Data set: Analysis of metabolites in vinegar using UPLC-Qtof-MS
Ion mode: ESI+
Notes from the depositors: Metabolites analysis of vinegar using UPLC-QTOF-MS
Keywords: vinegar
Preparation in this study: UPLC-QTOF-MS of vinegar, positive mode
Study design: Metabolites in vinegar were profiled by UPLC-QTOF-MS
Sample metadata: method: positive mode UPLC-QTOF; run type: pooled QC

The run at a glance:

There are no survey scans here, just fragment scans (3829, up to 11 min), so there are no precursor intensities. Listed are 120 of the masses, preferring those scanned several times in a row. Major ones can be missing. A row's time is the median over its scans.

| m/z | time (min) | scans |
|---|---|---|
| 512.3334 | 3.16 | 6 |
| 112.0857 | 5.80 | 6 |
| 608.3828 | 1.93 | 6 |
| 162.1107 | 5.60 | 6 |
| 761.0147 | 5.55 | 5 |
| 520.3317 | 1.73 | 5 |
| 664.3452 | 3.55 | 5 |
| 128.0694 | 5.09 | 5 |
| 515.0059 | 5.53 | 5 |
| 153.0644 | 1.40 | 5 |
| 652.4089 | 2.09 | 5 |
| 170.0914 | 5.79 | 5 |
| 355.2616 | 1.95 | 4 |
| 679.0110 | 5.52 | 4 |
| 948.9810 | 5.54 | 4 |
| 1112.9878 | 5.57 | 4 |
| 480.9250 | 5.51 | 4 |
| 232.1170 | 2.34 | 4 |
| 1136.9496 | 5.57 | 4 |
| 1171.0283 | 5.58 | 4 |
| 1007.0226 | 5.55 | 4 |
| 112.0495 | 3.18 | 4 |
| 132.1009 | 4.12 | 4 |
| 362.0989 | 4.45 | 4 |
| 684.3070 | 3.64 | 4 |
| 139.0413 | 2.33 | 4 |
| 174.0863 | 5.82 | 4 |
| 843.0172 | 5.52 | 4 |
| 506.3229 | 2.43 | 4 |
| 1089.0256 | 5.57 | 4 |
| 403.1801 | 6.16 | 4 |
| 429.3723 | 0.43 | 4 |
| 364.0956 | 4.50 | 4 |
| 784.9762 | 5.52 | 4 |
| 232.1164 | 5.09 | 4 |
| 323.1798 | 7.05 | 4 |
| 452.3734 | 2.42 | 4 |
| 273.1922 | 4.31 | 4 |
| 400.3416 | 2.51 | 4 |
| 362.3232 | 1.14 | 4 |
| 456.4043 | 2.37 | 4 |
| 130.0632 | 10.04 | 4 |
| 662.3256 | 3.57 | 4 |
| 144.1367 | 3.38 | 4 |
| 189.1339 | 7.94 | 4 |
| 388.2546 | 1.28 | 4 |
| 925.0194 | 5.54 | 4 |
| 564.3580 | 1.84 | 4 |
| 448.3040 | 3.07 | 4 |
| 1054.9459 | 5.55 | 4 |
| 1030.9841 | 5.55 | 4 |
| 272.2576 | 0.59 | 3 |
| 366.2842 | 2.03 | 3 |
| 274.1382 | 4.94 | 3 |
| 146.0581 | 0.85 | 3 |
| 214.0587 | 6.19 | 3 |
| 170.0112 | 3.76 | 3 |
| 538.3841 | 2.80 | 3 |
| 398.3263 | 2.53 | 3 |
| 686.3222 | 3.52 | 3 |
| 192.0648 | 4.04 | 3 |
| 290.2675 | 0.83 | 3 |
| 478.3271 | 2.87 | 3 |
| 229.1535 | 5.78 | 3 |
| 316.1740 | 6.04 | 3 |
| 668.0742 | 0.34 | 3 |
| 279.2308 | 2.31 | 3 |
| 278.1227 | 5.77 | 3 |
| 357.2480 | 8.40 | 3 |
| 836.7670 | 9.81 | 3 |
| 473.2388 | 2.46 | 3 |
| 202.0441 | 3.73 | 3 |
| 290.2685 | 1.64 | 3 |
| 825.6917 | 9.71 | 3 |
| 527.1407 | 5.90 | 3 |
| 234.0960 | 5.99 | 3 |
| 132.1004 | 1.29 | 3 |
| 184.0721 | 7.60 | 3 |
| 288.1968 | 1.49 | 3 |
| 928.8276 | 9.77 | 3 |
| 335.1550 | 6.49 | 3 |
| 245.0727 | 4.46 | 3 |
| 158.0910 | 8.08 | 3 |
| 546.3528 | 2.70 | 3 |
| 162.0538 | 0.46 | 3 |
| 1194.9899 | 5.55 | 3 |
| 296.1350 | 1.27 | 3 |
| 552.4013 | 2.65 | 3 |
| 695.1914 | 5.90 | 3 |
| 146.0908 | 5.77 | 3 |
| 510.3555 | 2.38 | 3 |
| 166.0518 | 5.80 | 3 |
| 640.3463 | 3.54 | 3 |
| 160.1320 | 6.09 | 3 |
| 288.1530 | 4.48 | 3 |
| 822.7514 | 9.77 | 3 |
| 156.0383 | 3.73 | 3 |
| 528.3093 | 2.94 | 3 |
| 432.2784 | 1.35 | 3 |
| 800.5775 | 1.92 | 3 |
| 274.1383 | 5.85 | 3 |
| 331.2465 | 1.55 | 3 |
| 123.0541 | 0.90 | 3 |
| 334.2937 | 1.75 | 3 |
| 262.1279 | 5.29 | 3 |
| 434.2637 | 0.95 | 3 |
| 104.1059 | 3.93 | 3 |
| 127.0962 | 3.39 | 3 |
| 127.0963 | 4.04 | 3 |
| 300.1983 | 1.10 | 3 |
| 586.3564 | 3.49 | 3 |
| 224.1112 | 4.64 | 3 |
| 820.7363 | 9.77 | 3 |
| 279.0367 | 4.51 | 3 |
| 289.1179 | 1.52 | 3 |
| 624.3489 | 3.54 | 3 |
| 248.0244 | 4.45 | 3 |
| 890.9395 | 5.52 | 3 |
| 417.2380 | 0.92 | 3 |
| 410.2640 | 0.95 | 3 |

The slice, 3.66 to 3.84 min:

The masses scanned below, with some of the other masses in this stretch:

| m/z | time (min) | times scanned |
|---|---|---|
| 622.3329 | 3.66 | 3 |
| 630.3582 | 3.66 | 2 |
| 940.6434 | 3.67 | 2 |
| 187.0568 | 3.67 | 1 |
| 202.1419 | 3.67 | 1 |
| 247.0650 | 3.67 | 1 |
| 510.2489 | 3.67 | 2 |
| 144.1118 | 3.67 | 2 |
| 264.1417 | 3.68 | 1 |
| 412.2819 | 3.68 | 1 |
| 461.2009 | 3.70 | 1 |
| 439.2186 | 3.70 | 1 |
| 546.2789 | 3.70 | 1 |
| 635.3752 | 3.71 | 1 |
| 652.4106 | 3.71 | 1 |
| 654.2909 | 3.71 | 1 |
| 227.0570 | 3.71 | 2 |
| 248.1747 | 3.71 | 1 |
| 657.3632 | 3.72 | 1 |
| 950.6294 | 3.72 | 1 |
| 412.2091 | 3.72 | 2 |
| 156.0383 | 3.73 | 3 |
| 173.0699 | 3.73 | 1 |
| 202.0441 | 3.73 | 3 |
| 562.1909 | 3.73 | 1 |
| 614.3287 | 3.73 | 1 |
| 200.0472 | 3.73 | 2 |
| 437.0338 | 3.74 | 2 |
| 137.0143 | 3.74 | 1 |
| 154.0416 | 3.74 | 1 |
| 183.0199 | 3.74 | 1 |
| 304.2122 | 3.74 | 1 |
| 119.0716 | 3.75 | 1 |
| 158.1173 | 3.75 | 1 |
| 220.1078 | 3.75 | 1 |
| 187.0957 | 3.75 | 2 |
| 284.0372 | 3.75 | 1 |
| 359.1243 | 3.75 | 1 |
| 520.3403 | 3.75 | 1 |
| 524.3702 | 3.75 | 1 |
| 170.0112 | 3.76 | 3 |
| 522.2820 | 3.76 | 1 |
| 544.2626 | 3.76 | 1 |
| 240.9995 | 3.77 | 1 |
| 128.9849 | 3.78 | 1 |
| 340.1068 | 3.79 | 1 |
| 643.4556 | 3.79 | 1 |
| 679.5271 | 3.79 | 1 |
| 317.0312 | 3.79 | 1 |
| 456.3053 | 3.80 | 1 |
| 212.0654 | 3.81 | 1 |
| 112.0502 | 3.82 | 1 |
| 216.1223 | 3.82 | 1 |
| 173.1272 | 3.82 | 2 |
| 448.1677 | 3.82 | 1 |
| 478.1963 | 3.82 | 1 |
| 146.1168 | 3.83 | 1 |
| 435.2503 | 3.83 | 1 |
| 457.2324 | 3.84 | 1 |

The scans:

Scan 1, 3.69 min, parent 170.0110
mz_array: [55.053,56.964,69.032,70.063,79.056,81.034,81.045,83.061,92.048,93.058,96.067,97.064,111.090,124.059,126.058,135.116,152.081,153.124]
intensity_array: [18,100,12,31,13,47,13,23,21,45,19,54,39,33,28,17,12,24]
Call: No confident formula. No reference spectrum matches.

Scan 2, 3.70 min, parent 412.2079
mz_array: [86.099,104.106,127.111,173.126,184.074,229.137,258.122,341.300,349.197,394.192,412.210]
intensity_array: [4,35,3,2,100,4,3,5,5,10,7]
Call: Ion C17H35NO8P+, likely [M+H]+ of C17H34NO8P; structure open. Estimated probability 0.95. Likely class: Glycerophospholipids.
Annotated peaks:
- 412.210 C17H35NO8P+ precursor
- 104.106 C5H14NO+

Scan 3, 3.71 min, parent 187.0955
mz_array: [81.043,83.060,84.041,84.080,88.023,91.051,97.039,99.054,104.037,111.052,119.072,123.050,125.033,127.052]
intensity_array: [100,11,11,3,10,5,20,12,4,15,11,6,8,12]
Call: Formula candidates: C10H11N4+, score 0.10. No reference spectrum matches.

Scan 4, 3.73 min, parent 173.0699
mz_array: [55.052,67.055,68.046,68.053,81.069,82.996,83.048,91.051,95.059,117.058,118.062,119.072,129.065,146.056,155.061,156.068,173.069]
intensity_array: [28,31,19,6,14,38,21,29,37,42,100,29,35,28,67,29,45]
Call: The ion is C10H9N2O+. Another ion of the same compound would help confirm this.

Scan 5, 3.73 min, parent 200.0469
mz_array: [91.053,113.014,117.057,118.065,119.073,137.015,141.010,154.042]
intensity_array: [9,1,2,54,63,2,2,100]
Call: Neutral formula C9H10ClNO2 ([M+H]+); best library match Fenclonine, SMILES NC(Cc1ccc(Cl)cc1)C(=O)O. Isomers are not excluded.
Annotated peaks:
- 154.042 C8H9ClN+ loss of CH2O2
- 141.010 C7H6ClO+ loss of C2H5NO
- 137.015 C8H6Cl+ loss of CH5NO2
- 118.065 C8H8N+ loss of CH3ClO2
- 113.014 C6H6Cl+ loss of C3H5NO2
- 91.053 C7H7+ benzyl/tropylium

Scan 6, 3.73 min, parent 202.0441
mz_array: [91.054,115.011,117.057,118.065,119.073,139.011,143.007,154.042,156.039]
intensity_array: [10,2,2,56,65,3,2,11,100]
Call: Tentative composition C9H11ClNO2+. The selected precursor is its M+2 isotope peak. Estimated probability 0.63.

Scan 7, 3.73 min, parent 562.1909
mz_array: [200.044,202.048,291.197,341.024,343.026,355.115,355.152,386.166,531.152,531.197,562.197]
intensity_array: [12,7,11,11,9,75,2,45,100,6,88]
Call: Neutral losses: CH5N to 531.152. Formula candidates: C27H32NO12+, score 0.35. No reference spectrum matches.

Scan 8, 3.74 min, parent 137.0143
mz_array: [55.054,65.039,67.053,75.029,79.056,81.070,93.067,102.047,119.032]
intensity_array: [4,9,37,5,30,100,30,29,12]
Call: The ion is C8H6Cl+. Another ion of the same compound would help confirm this. Some main peaks are unassigned, so the spectrum may be mixed.

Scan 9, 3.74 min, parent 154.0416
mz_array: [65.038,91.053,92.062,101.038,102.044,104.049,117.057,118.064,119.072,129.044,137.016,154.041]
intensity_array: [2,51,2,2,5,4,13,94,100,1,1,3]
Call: The ion is C8H9ClN+. Possibly formed in the source. Estimated probability 0.99.
Annotated peaks:
- 154.041 C8H9ClN+ precursor
- 118.064 C8H8N+ loss of HCl
- 104.049 C7H6N+ loss of CH3Cl
- 91.053 C7H7+ loss of CH2ClN

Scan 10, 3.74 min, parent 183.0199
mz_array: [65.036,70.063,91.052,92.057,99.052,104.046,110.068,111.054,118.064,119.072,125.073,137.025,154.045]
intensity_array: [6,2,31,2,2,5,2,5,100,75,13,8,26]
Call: The ion is C9H8ClO2+. Another ion of the same compound would help confirm this. Some main peaks are unassigned, so the spectrum may be mixed.

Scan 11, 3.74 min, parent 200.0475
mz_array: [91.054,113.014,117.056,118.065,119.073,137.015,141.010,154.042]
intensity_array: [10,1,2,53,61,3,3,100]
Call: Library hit: Fenclonine; C9H10ClNO2; [M+H]+; NC(Cc1ccc(Cl)cc1)C(=O)O.
Annotated peaks:
- 154.042 C8H9ClN+ loss of CH2O2
- 141.010 C7H6ClO+ loss of C2H5NO
- 137.015 C8H6Cl+ loss of CH5NO2
- 118.065 C8H8N+ loss of CH3ClO2
- 113.014 C6H6Cl+ loss of C3H5NO2
- 91.054 C7H7+ benzyl/tropylium

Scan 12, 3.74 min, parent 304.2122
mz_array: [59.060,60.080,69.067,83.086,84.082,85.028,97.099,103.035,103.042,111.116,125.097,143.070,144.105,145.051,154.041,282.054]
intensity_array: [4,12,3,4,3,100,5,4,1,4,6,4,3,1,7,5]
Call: Likely the lipid CAR 8:0;O (C15H29NO5, [M+H]+). Estimated probability 0.79.
Annotated peaks:
- 125.097 C8H13O+
- 111.116 C8H15+
- 97.099 C7H13+
- 85.028 C4H5O2+
- 83.086 C6H11+
- 60.080 C3H10N+

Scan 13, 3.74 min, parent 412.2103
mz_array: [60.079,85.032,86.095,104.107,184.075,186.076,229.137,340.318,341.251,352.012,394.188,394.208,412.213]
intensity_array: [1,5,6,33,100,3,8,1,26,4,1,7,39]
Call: Ion C17H35NO8P+, likely [M+H]+ of C17H34NO8P; structure open. Estimated probability 0.94.
Annotated peaks:
- 104.107 C5H14NO+
- 86.095 C5H12N+

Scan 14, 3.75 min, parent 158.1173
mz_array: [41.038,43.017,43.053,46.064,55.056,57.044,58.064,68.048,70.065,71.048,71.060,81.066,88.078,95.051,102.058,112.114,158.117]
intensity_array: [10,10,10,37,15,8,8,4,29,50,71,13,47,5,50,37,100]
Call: Tentative composition C8H16NO2+.

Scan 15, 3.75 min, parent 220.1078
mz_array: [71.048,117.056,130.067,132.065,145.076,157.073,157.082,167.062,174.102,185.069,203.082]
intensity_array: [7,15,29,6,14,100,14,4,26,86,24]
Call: Tentative composition C11H14N3O2+. The call may need more than this one scan. Estimated probability 0.57.
Annotated peaks:
- 203.082 C11H11N2O2+ loss of NH3
- 185.069 C11H9N2O+ loss of H2O + NH3
- 174.102 C10H12N3+ loss of CH2O2
- 157.073 C10H9N2+ loss of CH5NO2
- 145.076 C9H9N2+ loss of C2H5NO2
- 71.048 C4H7O+

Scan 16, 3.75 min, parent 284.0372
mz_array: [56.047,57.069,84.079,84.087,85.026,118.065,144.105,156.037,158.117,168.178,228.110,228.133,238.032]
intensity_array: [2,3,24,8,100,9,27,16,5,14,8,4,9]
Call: Formula candidates: C11H10NO8+, score 0.62; C9H11NNaO8+, score 0.13. If right, neutral C11H9NO8, [M+H]+. Under C11H10NO8+: assigned product ions: 238.032 C10H8NO6+, 118.065 C8H8N+, 85.026 C4H5O2+. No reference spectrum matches.

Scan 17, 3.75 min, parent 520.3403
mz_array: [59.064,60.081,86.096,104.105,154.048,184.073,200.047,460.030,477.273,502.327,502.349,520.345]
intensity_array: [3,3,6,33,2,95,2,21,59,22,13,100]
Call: Neutral losses: H2O to 502.327. Small ions: 104.105 C5H14NO+, 86.096 C5H12N+. Possible markers: 104.105 (choline). No confident formula. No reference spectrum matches.

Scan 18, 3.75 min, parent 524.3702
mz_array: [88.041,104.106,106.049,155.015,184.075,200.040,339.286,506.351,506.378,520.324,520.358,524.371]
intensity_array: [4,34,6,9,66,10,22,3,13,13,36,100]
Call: The ion is C26H55NO7P+. Estimated probability 0.98. Likely class: Glycerophospholipids.
Annotated peaks:
- 524.371 C26H55NO7P+ precursor
- 339.286 C21H39O3+
- 184.075 C12H10NO+
- 106.049 C3H8NO3+
- 104.106 C5H14NO+
- 88.041 C3H6NO2+

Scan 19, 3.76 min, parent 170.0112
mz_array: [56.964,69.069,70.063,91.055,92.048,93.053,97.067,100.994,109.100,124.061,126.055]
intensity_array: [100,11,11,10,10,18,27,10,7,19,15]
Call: No confident formula. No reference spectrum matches.

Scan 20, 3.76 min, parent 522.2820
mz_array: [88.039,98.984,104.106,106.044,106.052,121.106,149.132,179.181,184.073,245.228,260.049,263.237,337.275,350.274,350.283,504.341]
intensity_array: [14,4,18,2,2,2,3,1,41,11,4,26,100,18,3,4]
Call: Ion C24H45NO9P+, likely [M+H]+ of C24H44NO9P; structure open. Estimated probability 0.91. Likely class: Glycerophospholipids.
Annotated peaks:
- 337.275 C21H37O3+
- 263.237 C18H31O+
- 245.228 C18H29+
- 104.106 C5H14NO+
- 88.039 C3H6NO2+

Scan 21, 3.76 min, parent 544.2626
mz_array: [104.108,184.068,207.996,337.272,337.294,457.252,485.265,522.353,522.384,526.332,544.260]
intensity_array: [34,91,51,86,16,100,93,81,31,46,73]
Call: Comes out with scan 20, and together they fit one molecule, C24H44NO9P, as [M+H]+ there and [M+Na]+ here. The ion is then C24H44NNaO9P+.
Annotated peaks:
- 544.260 C24H44NNaO9P+ precursor
- 457.252 C20H42O9P+ loss of C4H2NNa
- 104.108 C5H14NO+

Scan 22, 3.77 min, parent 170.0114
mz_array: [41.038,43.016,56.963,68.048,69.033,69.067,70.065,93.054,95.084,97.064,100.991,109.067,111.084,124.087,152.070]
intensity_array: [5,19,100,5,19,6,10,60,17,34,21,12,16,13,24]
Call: Small ions: 43.016 C2H3O+. No confident formula. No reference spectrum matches.

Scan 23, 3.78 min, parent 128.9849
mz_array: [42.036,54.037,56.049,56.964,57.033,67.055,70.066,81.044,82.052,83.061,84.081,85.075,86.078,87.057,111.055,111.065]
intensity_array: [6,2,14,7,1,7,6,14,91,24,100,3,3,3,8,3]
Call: No confident formula. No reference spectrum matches.

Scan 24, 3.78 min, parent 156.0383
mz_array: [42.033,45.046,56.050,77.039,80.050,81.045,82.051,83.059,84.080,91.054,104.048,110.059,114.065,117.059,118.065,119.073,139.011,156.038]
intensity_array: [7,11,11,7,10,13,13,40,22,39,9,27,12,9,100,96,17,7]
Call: Neutral losses: NH3 to 139.011. Small ions: 42.033 C2H4N+. No confident formula. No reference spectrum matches.

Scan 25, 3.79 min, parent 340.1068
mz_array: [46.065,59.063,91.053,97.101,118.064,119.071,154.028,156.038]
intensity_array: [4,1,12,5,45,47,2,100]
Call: No confident formula. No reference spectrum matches.

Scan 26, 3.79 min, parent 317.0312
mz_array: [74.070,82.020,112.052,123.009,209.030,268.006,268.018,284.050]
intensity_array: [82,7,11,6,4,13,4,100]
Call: Small ions: 74.070 C2H8N3+. Formula candidates: C13H9N4O4S+, score 0.22. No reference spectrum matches.

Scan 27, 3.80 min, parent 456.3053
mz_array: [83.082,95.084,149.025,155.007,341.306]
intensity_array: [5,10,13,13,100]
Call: The ion is C21H47NO7P+.

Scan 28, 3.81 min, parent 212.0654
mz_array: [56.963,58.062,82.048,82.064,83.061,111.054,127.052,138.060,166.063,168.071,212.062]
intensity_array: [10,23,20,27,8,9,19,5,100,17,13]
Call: Small ions: 83.061 C4H7N2+. Formula candidates: C6H15NO5P+, score 0.09. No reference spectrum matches.

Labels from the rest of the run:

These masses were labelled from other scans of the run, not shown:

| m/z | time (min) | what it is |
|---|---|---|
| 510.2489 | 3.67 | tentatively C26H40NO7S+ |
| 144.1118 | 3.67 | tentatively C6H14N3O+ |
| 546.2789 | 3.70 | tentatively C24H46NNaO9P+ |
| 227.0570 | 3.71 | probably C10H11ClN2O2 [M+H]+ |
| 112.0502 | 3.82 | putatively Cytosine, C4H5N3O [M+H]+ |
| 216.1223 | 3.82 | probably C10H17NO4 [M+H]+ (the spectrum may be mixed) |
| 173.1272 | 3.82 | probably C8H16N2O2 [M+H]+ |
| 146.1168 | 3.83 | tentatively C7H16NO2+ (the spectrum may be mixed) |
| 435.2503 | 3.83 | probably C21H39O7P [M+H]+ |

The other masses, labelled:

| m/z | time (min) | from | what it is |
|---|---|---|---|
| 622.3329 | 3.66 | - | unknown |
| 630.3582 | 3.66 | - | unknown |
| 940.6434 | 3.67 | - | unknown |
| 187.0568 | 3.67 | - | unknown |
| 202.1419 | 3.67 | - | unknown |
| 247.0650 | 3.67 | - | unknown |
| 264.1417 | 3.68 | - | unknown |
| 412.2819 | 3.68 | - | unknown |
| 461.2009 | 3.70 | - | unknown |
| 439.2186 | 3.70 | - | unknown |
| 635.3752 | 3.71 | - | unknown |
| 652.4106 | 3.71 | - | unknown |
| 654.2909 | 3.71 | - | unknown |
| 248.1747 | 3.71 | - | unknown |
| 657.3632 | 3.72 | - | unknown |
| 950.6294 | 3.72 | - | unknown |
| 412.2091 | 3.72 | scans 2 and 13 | probably C17H34NO8P [M+H]+ |
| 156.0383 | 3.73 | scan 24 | unknown |
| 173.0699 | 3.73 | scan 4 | probably C10H9N2O+ |
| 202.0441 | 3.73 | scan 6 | perhaps an isotope peak of C9H11ClNO2+ |
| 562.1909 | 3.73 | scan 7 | unknown |
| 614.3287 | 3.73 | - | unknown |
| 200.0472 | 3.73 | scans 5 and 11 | putatively Fenclonine, C9H10ClNO2 [M+H]+, often an added standard |
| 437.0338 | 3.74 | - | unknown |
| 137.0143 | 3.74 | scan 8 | probably C8H6Cl+ (the spectrum may be mixed) |
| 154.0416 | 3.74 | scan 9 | C8H9ClN+ |
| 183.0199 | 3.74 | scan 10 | probably C9H8ClO2+ (the spectrum may be mixed) |
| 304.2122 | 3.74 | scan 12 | likely CAR 8:0;O, C15H29NO5 [M+H]+ |
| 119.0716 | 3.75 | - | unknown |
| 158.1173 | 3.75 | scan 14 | tentatively C8H16NO2+ |
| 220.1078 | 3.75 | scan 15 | tentatively C11H14N3O2+ |
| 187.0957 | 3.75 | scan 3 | unknown |
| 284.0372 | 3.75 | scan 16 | unknown |
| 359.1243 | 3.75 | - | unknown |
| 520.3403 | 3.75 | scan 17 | unknown |
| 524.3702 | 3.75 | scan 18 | C26H55NO7P+ |
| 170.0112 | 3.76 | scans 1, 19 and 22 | unknown |
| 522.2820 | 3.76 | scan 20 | probably C24H44NO9P [M+H]+ |
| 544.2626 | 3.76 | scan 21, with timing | probably [M+Na]+ of the molecule that gives 522.2820 (C24H44NO9P) |
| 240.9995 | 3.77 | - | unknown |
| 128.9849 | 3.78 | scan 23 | unknown |
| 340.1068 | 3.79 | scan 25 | unknown |
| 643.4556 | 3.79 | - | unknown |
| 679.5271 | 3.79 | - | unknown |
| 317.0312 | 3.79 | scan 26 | unknown |
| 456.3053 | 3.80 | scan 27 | probably C21H47NO7P+ |
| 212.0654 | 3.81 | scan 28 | unknown |
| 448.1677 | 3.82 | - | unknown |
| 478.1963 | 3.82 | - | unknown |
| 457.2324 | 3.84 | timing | probably [M+Na]+ of the molecule that gives 435.2503 (C21H39O7P) |

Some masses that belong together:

- At 3.76 min, 2 masses probably come from one molecule, C24H44NO9P: 522.2820 [M+H]+ and 544.2626 [M+Na]+.
- At 3.83 min, 2 masses probably come from one molecule, C21H39O7P: 435.2503 [M+H]+ and 457.2324 [M+Na]+.